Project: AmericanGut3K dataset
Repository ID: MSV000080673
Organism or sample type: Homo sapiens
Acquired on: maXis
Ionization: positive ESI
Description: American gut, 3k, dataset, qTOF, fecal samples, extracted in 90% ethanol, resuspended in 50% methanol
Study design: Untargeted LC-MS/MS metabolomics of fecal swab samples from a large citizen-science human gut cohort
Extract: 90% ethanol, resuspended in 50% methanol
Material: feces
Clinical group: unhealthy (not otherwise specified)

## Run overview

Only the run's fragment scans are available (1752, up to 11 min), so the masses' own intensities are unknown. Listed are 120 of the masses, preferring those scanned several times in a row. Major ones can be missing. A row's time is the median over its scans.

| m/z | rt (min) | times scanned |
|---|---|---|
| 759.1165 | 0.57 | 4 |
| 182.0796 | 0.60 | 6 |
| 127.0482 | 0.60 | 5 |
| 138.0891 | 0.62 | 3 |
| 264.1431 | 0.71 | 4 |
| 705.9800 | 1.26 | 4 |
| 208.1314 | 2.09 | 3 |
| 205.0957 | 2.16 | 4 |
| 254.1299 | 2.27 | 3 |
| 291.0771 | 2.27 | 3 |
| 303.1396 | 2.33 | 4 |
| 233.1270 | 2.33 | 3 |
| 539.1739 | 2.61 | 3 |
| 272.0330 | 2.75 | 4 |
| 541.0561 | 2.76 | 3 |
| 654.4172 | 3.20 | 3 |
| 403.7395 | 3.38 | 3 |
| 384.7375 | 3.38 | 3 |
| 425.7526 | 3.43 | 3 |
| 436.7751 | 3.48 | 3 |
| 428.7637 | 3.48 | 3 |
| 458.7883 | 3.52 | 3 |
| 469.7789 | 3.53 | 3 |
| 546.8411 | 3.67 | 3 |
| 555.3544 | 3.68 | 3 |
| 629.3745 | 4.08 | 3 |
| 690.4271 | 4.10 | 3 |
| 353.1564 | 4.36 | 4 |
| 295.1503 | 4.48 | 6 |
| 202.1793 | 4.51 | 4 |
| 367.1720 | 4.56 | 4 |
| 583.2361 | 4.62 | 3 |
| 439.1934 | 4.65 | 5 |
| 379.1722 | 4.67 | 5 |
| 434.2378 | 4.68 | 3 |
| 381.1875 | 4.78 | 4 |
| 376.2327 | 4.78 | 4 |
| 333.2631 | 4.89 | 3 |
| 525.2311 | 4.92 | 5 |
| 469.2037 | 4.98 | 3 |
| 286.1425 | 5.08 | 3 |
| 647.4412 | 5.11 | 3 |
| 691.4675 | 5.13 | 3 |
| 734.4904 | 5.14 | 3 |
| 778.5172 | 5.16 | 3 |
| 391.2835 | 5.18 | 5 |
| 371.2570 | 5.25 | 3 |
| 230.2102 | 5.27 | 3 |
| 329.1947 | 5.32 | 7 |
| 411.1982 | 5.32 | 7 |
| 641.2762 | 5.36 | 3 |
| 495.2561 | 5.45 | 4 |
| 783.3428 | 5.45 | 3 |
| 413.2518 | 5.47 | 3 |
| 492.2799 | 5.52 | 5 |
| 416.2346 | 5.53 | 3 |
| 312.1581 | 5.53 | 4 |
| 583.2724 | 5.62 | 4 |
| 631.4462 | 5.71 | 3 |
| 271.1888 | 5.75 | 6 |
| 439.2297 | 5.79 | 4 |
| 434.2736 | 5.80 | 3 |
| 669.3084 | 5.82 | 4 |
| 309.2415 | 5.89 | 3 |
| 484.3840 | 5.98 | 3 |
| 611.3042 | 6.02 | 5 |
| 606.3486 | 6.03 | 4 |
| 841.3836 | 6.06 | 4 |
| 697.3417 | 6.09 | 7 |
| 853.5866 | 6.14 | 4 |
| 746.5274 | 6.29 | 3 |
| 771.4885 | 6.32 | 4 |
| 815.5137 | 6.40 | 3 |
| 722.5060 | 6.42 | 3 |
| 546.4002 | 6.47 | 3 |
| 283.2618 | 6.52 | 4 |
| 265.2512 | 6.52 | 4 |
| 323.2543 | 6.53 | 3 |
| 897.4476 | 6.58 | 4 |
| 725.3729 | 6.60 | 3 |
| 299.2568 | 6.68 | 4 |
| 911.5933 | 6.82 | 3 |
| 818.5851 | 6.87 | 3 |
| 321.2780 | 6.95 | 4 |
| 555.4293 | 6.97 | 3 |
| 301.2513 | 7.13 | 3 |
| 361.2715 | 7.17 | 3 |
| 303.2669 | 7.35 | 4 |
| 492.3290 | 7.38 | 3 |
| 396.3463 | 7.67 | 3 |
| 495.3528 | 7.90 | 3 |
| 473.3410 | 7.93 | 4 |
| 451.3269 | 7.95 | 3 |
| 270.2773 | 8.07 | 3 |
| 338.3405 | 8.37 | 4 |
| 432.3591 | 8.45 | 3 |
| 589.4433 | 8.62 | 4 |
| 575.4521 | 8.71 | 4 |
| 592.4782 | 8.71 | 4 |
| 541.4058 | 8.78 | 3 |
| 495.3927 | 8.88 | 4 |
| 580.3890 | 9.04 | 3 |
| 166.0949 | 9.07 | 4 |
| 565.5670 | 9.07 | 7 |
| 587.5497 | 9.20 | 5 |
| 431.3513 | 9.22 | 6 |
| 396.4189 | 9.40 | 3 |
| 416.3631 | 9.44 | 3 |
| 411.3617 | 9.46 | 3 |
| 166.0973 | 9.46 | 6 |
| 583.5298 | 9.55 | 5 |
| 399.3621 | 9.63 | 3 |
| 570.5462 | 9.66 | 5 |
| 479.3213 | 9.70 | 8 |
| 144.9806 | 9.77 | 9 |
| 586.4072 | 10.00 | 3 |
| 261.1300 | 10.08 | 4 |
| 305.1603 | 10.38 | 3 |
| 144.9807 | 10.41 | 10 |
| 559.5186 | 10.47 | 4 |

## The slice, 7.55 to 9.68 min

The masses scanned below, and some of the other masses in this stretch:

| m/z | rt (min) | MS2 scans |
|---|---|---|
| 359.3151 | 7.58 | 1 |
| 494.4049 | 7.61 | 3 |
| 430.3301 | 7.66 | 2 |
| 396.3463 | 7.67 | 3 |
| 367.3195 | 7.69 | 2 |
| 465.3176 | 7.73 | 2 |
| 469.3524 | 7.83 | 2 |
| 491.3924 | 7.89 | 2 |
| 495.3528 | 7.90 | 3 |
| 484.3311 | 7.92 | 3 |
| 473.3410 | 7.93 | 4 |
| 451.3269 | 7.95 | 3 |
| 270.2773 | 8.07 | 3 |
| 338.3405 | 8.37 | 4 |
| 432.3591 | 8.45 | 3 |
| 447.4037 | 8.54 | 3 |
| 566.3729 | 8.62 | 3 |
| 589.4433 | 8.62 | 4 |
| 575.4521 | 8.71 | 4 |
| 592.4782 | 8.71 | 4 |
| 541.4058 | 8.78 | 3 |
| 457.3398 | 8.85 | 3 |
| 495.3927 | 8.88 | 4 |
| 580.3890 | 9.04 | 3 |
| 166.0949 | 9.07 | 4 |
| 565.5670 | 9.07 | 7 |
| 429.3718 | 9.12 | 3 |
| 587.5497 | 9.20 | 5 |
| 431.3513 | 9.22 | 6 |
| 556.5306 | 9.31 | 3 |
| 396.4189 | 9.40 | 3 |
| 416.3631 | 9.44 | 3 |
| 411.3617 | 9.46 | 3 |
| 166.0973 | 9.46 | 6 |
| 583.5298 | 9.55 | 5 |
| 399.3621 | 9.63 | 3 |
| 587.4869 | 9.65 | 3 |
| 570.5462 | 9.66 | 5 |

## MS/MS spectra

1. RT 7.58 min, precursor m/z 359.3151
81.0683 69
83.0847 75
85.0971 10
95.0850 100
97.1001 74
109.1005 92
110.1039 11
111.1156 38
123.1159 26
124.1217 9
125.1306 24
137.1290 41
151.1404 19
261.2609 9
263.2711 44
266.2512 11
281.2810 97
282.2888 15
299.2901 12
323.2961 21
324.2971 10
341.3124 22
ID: C21H43O4+; most likely C21H42O4 as [M+H]+. No structure assigned. Estimated probability 0.91. Class: Fatty Acyls.
Possible structures for C21H42O4 [M+H]+ (probability):
  0.19 CCCCCCCCCCCCCCCC(O)CC(O)COC(C)=O (in silico)
  0.03 methyl 3,8-dihydroxyicosanoate, CCCCCCCCCCCCC(O)CCCCC(O)CC(=O)OC
  0.78 none of these
Annotated peaks:
  299.2901 C19H39O2+
  281.2810 C19H37O+
  263.2711 C19H35+
  125.1306 C9H17+
  123.1159 C9H15+
  111.1156 C8H15+
  109.1005 C8H13+
  97.1001 C7H13+
  95.0850 C7H11+
  83.0847 C6H11+
  81.0683 C6H9+

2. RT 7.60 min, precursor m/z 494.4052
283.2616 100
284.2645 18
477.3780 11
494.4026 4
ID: Composition C26H56NO7+; not identified further. Some main peaks are unassigned, so the spectrum may be mixed.

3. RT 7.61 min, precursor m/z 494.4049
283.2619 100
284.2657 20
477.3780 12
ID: Composition C26H56NO7+; not identified further. Some main peaks are unassigned, so the spectrum may be mixed.

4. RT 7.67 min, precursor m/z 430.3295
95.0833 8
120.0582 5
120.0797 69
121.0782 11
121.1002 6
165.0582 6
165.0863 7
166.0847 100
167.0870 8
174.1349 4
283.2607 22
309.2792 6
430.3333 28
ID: Composition C27H44NO3+; not identified further. A better scan would help confirm this. Estimated probability 0.97.
Annotated peaks:
  283.2607 C18H35O2+
  166.0847 C9H12NO2+
  121.1002 C9H13+
  120.0797 C8H10N+

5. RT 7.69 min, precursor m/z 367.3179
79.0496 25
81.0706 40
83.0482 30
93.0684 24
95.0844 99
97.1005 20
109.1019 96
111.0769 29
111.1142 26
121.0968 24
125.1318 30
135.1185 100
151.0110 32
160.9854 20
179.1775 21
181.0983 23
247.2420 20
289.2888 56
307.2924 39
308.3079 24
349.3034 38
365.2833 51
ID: Ion formula probably C23H43O3+. A better scan would help confirm this.

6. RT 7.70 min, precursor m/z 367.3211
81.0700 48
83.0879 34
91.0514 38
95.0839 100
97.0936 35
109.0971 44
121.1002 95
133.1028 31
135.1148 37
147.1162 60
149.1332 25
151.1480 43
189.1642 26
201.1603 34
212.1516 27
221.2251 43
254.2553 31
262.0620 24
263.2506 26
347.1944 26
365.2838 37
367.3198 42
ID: Ion formula probably C23H43O3+.

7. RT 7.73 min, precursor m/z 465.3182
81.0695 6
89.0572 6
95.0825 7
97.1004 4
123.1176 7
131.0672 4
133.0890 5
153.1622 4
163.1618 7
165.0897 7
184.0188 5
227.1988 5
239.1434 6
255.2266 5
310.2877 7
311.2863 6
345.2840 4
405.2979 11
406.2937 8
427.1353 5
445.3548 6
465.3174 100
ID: Ion formula probably C27H45O6+. A better scan would help confirm this.

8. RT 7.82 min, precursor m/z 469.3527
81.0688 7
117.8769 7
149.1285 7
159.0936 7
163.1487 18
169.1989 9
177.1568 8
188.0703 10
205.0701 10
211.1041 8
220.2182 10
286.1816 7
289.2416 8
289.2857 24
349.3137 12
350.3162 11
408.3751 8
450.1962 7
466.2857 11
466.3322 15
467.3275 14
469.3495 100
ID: Ion formula probably C27H49O6+.

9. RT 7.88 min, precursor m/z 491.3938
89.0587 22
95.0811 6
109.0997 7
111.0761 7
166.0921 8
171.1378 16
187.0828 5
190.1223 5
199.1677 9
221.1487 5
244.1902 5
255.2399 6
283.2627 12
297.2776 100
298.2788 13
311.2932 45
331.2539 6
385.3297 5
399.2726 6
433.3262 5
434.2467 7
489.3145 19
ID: Composition C27H55O7+; not identified further. A better scan would help confirm this.

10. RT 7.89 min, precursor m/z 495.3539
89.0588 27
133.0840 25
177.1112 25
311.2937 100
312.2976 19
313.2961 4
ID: Ion formula probably C24H52N2O6P+. A better scan would help confirm this.

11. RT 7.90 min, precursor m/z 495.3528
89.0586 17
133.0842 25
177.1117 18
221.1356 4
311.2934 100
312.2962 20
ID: Ion formula probably C24H52N2O6P+. A better scan would help confirm this.

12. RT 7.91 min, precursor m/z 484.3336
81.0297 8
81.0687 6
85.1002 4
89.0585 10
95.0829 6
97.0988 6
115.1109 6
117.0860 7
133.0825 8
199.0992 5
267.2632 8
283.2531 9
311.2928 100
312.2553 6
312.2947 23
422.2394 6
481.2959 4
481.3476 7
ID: Small ions: 115.1109 C7H15O+, 89.0585 C4H9O2+, 81.0687 C6H9+.

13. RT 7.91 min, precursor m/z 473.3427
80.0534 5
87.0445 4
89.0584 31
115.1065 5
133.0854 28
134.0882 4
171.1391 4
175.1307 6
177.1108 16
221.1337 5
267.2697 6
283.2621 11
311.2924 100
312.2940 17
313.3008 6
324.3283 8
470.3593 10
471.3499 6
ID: Small ions: 89.0584 C4H9O2+. Possible markers: 89.0584 (polyethylene glycol unit).

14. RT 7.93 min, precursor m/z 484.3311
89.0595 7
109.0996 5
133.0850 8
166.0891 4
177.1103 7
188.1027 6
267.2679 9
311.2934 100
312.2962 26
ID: Small ions: 89.0595 C4H9O2+.

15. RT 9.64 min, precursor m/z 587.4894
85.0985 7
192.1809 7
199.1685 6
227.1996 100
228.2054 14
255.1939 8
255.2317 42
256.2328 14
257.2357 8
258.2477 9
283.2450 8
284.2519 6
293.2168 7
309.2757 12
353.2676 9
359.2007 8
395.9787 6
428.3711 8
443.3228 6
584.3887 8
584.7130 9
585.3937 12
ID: Ion formula probably C34H67O7+. Estimated probability 0.60.
Possible structures for C34H66O7 [M+H]+ (probability):
  0.06 CCCCCCCCCCC(=O)OCC(C)OCC(C)OCC(C)OCC(C)OC(=O)CCCCCCCCCC
  0.04 CCCCCCCCCC(OCC)=C(COCOCOCC(OCC)=C(CCCCCCCCC)OCC)OCC
  0.90 none of these
Annotated peaks:
  309.2757 C20H37O2+
  255.1939 C15H27O3+
  227.1996 C14H27O2+

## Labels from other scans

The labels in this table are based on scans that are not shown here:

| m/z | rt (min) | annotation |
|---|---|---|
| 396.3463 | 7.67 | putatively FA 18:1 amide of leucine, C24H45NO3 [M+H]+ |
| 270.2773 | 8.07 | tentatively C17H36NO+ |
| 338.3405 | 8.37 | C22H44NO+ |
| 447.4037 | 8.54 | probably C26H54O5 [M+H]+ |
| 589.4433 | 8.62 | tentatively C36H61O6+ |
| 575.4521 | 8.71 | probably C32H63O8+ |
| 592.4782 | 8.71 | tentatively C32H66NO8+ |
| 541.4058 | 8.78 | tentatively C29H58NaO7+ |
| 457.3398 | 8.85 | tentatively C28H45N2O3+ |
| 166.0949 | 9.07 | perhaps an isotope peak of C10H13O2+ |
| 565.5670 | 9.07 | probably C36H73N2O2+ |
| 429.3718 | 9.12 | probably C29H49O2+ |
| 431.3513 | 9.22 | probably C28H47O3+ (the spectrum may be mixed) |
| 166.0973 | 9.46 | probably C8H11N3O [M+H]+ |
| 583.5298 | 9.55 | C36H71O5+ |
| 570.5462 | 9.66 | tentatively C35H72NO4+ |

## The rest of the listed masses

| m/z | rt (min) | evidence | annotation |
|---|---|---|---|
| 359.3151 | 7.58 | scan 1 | probably C21H42O4 [M+H]+ |
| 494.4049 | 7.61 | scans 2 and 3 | probably C26H56NO7+ (the spectrum may be mixed) |
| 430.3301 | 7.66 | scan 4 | probably C27H44NO3+ |
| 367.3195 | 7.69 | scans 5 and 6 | tentatively C23H43O3+ |
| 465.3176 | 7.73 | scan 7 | tentatively C27H45O6+ |
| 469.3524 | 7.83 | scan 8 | tentatively C27H49O6+ |
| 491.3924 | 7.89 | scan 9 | probably C27H55O7+ |
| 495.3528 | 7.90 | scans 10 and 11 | tentatively C24H52N2O6P+ |
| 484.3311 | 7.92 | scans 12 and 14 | unknown |
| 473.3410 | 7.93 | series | probably a PEG-type polymer or detergent, one of a series with steps of C2H4O |
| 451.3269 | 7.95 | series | probably a PEG-type polymer or detergent, one of a series with steps of C2H4O |
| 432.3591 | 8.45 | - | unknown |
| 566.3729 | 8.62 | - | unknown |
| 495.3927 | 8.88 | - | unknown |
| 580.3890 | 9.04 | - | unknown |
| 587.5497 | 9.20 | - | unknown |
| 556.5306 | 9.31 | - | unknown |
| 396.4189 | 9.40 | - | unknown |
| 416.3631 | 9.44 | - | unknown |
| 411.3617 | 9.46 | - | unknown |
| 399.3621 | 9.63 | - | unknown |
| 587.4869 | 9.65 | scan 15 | tentatively C34H67O7+ |